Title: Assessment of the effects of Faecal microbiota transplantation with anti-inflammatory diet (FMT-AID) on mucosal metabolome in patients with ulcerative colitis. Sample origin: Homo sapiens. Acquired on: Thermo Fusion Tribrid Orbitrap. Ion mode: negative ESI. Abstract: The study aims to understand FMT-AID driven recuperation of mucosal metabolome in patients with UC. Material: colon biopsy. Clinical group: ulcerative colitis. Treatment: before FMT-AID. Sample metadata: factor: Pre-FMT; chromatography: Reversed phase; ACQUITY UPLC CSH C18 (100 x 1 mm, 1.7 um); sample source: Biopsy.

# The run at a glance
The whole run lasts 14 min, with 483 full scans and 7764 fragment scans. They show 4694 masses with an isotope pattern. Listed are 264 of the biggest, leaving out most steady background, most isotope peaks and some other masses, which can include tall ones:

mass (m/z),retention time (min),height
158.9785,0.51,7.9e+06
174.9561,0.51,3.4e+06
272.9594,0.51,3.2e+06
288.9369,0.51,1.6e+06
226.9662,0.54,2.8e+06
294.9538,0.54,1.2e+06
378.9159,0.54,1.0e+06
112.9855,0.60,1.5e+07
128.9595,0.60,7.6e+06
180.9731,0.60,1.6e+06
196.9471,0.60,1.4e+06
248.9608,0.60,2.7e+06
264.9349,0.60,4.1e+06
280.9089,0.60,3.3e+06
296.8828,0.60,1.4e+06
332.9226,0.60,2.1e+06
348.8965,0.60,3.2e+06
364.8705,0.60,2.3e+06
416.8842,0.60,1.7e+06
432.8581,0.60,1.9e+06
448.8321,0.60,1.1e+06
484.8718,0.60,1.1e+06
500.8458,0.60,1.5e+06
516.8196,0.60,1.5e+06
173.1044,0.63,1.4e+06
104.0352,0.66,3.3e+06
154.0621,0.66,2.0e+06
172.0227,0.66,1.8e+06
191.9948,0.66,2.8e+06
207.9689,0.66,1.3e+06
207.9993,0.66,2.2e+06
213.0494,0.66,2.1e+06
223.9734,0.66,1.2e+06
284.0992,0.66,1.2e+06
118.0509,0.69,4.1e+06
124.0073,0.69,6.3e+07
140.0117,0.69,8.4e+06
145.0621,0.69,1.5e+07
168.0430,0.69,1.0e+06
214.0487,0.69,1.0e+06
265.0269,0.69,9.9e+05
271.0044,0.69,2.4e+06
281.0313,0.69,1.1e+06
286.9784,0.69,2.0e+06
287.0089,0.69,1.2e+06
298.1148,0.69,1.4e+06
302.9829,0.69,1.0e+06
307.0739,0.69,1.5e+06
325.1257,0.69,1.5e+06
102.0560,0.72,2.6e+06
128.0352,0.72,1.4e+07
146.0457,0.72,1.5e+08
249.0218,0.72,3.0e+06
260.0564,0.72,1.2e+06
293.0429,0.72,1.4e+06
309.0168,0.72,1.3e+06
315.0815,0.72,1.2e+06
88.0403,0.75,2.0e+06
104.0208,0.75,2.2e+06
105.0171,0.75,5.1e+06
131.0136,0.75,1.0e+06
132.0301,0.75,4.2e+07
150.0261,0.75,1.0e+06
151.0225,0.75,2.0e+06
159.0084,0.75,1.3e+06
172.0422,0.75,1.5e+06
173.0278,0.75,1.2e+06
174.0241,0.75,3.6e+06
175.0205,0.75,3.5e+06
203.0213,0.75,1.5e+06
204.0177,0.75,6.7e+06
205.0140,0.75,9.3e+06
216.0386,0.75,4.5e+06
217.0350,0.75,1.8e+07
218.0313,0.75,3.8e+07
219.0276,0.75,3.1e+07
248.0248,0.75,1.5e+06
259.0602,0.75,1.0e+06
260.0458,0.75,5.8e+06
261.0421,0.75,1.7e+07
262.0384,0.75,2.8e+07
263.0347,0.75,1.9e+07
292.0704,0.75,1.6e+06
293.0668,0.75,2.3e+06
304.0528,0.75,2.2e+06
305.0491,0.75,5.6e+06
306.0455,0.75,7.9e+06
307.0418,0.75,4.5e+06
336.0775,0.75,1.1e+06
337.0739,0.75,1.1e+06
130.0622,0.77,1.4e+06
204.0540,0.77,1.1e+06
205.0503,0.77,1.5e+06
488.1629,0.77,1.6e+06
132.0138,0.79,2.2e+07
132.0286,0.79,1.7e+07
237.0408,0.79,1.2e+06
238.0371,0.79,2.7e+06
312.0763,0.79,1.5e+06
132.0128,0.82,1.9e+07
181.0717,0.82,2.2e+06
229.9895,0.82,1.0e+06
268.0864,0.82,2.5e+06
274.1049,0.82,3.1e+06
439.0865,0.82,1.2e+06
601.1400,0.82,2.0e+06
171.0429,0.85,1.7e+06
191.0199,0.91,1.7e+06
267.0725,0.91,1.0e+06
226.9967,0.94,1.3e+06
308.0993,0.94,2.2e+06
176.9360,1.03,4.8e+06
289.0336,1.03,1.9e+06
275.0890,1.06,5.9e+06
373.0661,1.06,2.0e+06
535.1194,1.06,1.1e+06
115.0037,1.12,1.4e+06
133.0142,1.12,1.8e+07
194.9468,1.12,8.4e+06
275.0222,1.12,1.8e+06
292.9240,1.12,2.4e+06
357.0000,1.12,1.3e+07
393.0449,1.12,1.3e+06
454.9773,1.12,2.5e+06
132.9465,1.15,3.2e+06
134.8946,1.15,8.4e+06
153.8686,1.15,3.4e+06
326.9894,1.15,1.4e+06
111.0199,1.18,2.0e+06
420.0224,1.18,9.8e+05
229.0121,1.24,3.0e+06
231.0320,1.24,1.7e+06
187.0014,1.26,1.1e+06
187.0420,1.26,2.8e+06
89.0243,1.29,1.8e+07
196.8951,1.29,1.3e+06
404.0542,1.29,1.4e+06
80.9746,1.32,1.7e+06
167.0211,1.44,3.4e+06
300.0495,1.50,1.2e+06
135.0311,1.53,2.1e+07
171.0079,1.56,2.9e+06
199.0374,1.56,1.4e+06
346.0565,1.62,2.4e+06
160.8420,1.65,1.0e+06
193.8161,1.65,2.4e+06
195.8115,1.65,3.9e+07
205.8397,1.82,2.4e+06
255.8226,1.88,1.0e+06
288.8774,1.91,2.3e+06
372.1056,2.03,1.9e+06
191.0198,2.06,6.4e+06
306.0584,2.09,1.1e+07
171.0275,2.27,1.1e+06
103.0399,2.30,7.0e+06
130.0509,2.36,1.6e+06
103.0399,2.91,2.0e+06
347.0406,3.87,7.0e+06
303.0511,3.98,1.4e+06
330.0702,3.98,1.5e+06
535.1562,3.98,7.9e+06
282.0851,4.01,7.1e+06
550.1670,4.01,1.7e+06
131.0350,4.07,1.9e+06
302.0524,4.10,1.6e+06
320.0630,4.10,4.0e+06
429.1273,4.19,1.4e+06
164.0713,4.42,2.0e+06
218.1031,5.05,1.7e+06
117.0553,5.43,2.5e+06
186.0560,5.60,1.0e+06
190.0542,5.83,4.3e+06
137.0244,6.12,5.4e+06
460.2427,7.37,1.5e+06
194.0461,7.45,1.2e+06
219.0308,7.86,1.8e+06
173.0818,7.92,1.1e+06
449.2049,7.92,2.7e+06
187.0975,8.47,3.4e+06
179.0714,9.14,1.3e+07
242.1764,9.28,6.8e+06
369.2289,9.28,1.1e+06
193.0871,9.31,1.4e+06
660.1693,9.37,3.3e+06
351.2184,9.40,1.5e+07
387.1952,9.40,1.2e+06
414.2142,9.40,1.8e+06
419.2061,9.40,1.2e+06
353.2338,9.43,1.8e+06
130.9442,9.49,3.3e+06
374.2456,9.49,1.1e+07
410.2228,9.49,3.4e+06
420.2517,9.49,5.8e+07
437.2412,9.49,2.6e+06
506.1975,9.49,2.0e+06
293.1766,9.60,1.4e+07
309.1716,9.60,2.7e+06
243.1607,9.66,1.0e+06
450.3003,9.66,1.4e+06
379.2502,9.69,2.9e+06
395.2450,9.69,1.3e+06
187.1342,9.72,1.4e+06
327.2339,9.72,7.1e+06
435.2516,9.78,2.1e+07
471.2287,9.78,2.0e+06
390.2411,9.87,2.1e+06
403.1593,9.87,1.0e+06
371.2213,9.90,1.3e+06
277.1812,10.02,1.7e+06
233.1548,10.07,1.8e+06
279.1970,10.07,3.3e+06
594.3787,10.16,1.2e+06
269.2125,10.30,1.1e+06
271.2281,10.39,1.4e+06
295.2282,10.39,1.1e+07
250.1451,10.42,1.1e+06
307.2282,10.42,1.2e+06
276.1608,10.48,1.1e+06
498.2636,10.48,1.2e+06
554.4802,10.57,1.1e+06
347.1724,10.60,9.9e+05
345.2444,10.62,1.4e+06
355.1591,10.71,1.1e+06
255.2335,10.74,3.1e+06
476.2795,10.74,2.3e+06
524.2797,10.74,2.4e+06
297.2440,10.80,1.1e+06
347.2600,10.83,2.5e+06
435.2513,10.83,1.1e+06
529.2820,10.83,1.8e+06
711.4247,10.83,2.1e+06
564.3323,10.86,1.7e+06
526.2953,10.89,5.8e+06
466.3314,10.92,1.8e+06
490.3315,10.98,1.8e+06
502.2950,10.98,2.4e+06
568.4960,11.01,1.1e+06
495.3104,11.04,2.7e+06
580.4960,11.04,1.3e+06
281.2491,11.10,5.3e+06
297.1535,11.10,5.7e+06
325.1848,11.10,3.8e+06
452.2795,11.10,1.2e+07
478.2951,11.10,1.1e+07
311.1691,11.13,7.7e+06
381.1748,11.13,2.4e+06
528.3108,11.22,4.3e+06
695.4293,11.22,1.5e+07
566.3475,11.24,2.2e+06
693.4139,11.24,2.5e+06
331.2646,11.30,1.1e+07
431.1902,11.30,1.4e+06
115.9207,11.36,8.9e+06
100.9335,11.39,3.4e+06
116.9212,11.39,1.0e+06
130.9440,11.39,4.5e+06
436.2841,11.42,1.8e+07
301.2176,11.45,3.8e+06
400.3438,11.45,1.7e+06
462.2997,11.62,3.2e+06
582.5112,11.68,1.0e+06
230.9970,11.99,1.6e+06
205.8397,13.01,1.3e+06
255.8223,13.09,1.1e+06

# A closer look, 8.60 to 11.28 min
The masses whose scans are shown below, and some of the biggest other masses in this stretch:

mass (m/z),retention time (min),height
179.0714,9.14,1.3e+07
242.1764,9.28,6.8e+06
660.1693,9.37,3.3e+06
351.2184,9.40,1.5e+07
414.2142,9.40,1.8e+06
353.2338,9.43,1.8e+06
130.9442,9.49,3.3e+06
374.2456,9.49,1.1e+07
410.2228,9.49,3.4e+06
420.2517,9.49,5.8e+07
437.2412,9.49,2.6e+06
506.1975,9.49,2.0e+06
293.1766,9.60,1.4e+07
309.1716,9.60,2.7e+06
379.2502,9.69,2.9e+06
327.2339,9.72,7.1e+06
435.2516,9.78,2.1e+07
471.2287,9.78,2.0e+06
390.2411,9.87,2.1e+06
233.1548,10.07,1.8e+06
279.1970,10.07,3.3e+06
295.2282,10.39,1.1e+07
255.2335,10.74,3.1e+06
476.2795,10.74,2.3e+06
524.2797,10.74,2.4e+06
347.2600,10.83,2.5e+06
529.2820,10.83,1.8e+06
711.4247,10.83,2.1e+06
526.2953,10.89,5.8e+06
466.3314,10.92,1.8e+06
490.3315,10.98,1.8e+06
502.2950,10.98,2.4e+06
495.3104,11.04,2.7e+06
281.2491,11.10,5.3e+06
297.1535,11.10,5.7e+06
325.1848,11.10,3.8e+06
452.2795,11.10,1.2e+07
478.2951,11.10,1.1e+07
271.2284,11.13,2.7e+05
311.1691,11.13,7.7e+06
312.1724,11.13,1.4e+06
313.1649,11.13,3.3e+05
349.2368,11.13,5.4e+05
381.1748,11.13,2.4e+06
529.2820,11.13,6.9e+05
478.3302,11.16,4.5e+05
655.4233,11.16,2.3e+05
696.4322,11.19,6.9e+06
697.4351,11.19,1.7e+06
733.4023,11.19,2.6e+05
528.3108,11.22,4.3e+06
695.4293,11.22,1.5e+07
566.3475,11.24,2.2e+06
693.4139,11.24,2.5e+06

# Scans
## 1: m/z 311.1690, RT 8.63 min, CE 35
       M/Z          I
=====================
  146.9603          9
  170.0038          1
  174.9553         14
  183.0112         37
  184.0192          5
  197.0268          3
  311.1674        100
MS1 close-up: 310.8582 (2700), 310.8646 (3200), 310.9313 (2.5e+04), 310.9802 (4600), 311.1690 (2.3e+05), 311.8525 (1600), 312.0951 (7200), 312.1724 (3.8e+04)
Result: The ion is C17H27O3S-. Confidence 1.00.
Peak assignments: 311.1674: precursor | 197.0268: C9H9O3S- | 184.0192: C8H8O3S-• | 183.0112: C8H7O3S-

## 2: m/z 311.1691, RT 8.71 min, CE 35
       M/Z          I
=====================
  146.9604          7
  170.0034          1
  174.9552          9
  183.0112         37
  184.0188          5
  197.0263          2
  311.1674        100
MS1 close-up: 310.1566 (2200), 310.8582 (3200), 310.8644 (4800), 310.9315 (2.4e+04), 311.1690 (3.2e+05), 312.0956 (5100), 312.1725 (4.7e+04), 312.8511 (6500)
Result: The ion is C17H27O3S-. Confidence 1.00. Likely class: Benzene and substituted derivatives.
Peak assignments: 311.1674: precursor | 197.0263: C9H9O3S- | 184.0188: C8H8O3S-• | 183.0112: C8H7O3S-

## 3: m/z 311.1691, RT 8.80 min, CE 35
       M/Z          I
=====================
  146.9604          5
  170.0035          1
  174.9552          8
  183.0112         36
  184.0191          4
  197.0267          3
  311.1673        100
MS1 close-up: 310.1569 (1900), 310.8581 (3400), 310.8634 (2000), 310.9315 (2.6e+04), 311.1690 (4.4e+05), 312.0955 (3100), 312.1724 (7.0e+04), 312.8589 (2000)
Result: The ion is C17H27O3S-. Confidence 1.00. Likely class: Benzene and substituted derivatives.
Peak assignments: 311.1673: precursor | 197.0267: C9H9O3S- | 184.0191: C8H8O3S-• | 183.0112: C8H7O3S-

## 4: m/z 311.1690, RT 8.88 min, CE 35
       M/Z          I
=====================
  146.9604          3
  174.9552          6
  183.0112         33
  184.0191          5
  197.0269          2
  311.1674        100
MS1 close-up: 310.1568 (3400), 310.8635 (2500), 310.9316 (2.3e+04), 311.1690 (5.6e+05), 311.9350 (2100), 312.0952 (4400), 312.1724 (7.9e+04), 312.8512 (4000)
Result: The ion is C17H27O3S-. Confidence 1.00. Likely class: Benzene and substituted derivatives.
Peak assignments: 311.1674: precursor | 197.0269: C9H9O3S- | 184.0191: C8H8O3S-• | 183.0112: C8H7O3S-

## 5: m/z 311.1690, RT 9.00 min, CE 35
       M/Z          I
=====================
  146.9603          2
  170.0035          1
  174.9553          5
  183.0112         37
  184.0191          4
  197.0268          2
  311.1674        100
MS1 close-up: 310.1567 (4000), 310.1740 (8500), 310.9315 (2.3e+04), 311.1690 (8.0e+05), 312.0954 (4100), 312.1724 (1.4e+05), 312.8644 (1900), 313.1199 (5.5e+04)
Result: The ion is C17H27O3S-. Confidence 1.00.
Peak assignments: 311.1674: precursor | 197.0268: C9H9O3S- | 184.0191: C8H8O3S-• | 183.0112: C8H7O3S-

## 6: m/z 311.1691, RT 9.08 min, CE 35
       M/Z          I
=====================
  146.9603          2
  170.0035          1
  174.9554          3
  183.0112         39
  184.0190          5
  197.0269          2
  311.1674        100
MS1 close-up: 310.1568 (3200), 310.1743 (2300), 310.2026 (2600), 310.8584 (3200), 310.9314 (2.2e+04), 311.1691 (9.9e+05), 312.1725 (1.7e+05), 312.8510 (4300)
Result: The ion is C17H27O3S-. Confidence 1.00. Likely class: Benzene and substituted derivatives.
Peak assignments: 311.1674: precursor | 197.0269: C9H9O3S- | 184.0190: C8H8O3S-• | 183.0112: C8H7O3S-

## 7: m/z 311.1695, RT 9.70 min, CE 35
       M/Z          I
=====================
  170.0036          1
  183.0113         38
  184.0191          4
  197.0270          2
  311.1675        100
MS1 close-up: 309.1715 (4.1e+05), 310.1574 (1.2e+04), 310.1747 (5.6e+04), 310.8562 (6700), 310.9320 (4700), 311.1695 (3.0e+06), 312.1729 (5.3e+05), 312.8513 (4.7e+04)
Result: The ion is C17H27O3S-. Confidence 1.00. Likely class: Benzene and substituted derivatives.
Peak assignments: 311.1675: precursor | 197.0270: C9H9O3S- | 183.0113: C8H7O3S-

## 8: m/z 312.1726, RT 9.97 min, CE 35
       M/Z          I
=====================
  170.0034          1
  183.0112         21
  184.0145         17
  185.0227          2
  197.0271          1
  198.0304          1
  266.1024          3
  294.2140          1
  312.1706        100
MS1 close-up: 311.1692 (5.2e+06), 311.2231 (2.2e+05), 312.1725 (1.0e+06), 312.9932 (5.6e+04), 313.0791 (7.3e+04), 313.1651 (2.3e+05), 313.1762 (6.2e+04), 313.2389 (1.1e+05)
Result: Likely formula C17H28O3S ([M-H]-, ion C17H27O3S-). Confidence 0.93. Likely class: Benzene and substituted derivatives. What was isolated is the M+1 isotope of that ion.

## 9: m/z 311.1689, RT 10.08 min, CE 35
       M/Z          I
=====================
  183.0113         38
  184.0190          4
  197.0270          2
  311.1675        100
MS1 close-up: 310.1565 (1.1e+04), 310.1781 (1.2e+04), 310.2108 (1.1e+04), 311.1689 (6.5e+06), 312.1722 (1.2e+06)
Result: The ion is C17H27O3S-. Confidence 1.00. Likely class: Benzene and substituted derivatives.
Peak assignments: 311.1675: precursor | 197.0270: C9H9O3S- | 183.0113: C8H7O3S-

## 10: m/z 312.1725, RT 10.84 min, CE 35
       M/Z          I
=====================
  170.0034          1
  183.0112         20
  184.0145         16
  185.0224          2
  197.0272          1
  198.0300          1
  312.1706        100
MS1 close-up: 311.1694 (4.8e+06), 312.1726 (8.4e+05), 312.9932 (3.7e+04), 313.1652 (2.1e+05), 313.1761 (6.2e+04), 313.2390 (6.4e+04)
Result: Likely formula C17H28O3S ([M-H]-, ion C17H27O3S-). Confidence 0.93. Likely class: Benzene and substituted derivatives. What was isolated is the M+1 isotope of that ion.

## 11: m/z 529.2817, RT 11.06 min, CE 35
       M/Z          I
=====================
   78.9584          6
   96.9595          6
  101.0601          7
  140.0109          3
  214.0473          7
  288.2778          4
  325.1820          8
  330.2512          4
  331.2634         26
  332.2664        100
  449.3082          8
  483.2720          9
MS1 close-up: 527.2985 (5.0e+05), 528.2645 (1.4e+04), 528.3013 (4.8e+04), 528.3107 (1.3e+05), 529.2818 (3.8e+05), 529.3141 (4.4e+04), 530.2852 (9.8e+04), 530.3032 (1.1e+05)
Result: Tentative composition C30H41O8-. This scan alone may not settle the call. Some main peaks are unassigned, so the spectrum may be mixed.

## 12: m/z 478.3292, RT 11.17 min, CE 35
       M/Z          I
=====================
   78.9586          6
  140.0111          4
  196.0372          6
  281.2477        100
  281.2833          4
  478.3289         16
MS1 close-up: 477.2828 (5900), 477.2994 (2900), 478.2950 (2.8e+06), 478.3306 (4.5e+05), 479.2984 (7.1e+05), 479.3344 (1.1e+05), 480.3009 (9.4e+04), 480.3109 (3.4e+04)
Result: Likely the lipid LPE O-19:1 (C24H50NO6P, [M-H]-). Confidence 0.84. The spectrum may be mixed.
Peak assignments: 478.3289: precursor | 281.2477: C18H33O2- | 196.0372: C5H11NO5P- | 140.0111: C2H7NO4P- | 78.9586: O3P-

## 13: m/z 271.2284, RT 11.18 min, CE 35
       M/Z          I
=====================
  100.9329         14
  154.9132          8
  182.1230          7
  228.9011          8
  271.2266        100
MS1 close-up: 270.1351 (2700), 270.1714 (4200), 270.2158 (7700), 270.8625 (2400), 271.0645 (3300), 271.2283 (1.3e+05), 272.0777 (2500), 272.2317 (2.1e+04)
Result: Tentative composition C16H31O3-. Possibly formed in the source.

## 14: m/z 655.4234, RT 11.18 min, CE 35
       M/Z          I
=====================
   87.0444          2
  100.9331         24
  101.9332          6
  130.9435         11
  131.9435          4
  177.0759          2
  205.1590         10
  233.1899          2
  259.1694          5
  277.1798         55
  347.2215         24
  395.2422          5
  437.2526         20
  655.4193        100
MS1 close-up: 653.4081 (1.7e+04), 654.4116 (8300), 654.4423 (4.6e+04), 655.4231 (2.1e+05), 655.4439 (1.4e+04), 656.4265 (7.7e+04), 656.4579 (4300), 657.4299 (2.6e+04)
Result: Tentatively CC(C)(C)c1cc(CCC(=O)OCC(CO)(CO)COC(=O)CCc2cc(C(C)(C)C)c(O)c(C(C)(C)C)c2)cc(C(C)(C)C)c1O (C39H60O8, [M-H]-). Confidence 0.60. Likely class: Benzene and substituted derivatives.
Ranked candidates for C39H60O8 [M-H]-: CC(C)(C)c1cc(CCC(=O)OCC(CO)(CO)COC(=O)CCc2cc(C(C)(C)C)c(O)c(C(C)(C)C)c2)cc(C(C)(C)C)c1O, p=60% | not listed, p=40%
Peak assignments: 655.4193: precursor | 437.2526: C24H37O7- | 395.2422: C22H35O6- | 347.2215: C21H31O4- | 277.1798: C17H25O3- | 259.1694: C17H23O2- | 205.1590: C14H21O-

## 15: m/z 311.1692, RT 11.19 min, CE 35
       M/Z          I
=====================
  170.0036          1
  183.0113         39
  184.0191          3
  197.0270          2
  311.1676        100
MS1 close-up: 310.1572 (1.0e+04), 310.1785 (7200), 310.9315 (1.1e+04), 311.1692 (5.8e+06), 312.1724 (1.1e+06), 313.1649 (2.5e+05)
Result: The ion is C17H27O3S-. Confidence 1.00. Likely class: Benzene and substituted derivatives.
Peak assignments: 311.1676: precursor | 197.0270: C9H9O3S- | 183.0113: C8H7O3S-

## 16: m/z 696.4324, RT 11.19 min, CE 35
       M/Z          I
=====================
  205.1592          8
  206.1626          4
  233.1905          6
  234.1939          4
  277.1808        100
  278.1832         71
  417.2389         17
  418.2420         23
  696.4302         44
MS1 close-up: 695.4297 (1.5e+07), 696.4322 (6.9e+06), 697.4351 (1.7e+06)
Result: The ion is C40H59N2O8-. Confidence 0.98. Likely class: Carboxylic acids and derivatives. What was isolated is the M+1 isotope of that ion.

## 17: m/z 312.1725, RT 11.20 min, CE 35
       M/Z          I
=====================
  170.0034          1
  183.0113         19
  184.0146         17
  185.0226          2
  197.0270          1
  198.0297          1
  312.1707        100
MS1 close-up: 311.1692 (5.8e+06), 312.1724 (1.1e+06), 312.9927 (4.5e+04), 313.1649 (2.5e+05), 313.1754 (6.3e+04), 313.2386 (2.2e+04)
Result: Likely formula C17H28O3S ([M-H]-, ion C17H27O3S-). Confidence 0.93. Likely class: Benzene and substituted derivatives. What was isolated is the M+1 isotope of that ion.

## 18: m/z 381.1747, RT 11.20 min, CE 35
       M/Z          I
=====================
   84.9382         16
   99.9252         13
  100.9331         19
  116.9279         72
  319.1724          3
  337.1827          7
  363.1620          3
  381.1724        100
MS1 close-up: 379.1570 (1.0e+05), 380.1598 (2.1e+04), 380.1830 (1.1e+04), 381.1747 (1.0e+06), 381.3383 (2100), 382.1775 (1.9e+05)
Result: Probably not a sample metabolite as such: chromium adduct ion, CrC18H33O5-. Confidence 0.50.

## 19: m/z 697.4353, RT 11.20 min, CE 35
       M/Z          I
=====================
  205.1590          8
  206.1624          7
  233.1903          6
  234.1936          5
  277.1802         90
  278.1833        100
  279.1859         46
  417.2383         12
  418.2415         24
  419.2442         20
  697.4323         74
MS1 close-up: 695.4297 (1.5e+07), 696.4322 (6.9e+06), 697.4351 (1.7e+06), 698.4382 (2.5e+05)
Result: Tentative composition C40H59N2O8-. What was isolated is the M+2 isotope of that ion. Confidence 0.74.

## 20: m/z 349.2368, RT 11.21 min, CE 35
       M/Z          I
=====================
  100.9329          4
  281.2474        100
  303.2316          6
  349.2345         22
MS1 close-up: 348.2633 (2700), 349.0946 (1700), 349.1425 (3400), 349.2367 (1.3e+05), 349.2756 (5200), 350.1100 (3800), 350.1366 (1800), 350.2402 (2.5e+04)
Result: Tentative composition C19H34NaO4-. This ion alone may not settle the call. Confidence 0.90.
Peak assignments: 349.2345: precursor | 281.2474: C18H33O2-

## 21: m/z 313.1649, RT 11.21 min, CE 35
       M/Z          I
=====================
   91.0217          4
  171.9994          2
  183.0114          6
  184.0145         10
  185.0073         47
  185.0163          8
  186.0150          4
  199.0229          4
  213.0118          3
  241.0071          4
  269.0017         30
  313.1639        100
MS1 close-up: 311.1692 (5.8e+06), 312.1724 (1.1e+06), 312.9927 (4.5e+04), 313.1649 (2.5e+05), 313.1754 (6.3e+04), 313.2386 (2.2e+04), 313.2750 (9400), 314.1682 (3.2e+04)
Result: Tentative composition C17H27O3S-. What was isolated is the M+2 isotope of that ion.

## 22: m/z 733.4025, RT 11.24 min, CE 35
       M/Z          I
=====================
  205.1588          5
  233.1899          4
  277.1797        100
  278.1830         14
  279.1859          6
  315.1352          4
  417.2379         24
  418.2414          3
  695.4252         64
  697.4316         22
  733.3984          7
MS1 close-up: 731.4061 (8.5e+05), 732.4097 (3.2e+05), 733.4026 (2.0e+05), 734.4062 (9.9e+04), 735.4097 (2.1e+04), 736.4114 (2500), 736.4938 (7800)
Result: Tentatively Antioxidant 697, CC(C)(C)c1cc(CCC(=O)OCCNC(=O)C(=O)NCCOC(=O)CCc2cc(C(C)(C)C)c(O)c(C(C)(C)C)c2)cc(C(C)(C)C)c1O (C40H60N2O8, [M+Cl]-). What was isolated is the M+2 isotope of that ion. Confidence 0.60.

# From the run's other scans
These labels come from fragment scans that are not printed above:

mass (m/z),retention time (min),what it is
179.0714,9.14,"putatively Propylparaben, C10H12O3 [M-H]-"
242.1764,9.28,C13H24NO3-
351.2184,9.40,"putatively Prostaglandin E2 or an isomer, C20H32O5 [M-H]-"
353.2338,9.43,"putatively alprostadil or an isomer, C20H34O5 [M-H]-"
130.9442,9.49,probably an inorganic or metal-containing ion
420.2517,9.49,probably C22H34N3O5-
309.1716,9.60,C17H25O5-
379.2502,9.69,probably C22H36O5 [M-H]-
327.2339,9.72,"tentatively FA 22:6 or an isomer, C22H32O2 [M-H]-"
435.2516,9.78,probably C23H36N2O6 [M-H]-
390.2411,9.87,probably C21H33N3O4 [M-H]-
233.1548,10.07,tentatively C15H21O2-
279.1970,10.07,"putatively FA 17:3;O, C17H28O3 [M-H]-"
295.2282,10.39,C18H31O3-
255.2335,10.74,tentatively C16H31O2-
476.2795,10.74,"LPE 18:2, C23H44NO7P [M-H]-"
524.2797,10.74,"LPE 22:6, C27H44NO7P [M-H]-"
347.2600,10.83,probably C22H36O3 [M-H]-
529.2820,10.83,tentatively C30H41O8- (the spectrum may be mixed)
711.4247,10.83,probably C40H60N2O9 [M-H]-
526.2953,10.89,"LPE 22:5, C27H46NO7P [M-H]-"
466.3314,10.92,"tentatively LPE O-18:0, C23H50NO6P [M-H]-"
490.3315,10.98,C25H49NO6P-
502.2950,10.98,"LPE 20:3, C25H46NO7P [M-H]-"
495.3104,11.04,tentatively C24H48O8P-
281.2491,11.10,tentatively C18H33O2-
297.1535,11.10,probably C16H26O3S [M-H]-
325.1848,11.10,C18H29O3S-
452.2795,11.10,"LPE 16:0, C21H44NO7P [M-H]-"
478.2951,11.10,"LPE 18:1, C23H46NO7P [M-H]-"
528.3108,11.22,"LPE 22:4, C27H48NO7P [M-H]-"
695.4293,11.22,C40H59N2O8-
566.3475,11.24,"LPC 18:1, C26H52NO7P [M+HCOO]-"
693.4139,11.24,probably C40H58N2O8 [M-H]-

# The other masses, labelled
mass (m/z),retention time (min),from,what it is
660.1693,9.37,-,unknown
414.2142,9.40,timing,probably [M+NO3]- of the molecule that gives 351.2184 (putatively Prostaglandin E2 or an isomer)
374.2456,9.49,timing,probably [M-H]- of the molecule that gives 420.2517 (C21H33N3O3)
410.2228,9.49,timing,probably [M+Cl]- of the molecule that gives 420.2517 (C21H33N3O3)
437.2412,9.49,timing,probably [M+NO3]- of the molecule that gives 420.2517 (C21H33N3O3)
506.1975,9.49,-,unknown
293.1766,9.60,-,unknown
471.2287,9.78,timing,probably [M+Cl]- of the molecule that gives 435.2516 (C23H36N2O6)
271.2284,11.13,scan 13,tentatively C16H31O3-
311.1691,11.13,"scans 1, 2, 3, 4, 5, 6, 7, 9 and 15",C17H27O3S-
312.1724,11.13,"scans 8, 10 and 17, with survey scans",probably an isotope peak of 311.1691
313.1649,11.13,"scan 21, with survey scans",probably an isotope peak of 311.1691
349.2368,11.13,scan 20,tentatively C19H34NaO4-
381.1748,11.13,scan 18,probably a chromium adduct ion
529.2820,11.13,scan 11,tentatively C30H41O8- (the spectrum may be mixed)
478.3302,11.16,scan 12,"likely LPE O-19:1, C24H50NO6P [M-H]- (the spectrum may be mixed)"
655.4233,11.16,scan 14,"tentatively CC(C)(C)c1cc(CCC(=O)OCC(CO)(CO)COC(=O)CCc2cc(C(C)(C)C)c(O)c(C(C)(C)C)c2)cc(C(C)(C)C)c1O, C39H60O8 [M-H]-, usually a lab contaminant"
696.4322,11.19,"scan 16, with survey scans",probably an isotope peak of 695.4293
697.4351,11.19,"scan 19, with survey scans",probably an isotope peak of 695.4293
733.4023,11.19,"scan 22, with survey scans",probably an isotope peak of 731.4058

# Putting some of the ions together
- At 9.40 min, 2 masses probably come from one molecule, putatively Prostaglandin E2 or an isomer (C20H32O5): 351.2184 [M-H]- and 414.2142 [M+NO3]-.
- At 9.49 min, 4 masses probably come from one molecule, C21H33N3O3: 420.2517 [M+HCOO]-, 374.2456 [M-H]-, 410.2228 [M+Cl]- and 437.2412 [M+NO3]-.
- At 9.78 min, 2 masses probably come from one molecule, C23H36N2O6: 435.2516 [M-H]- and 471.2287 [M+Cl]-.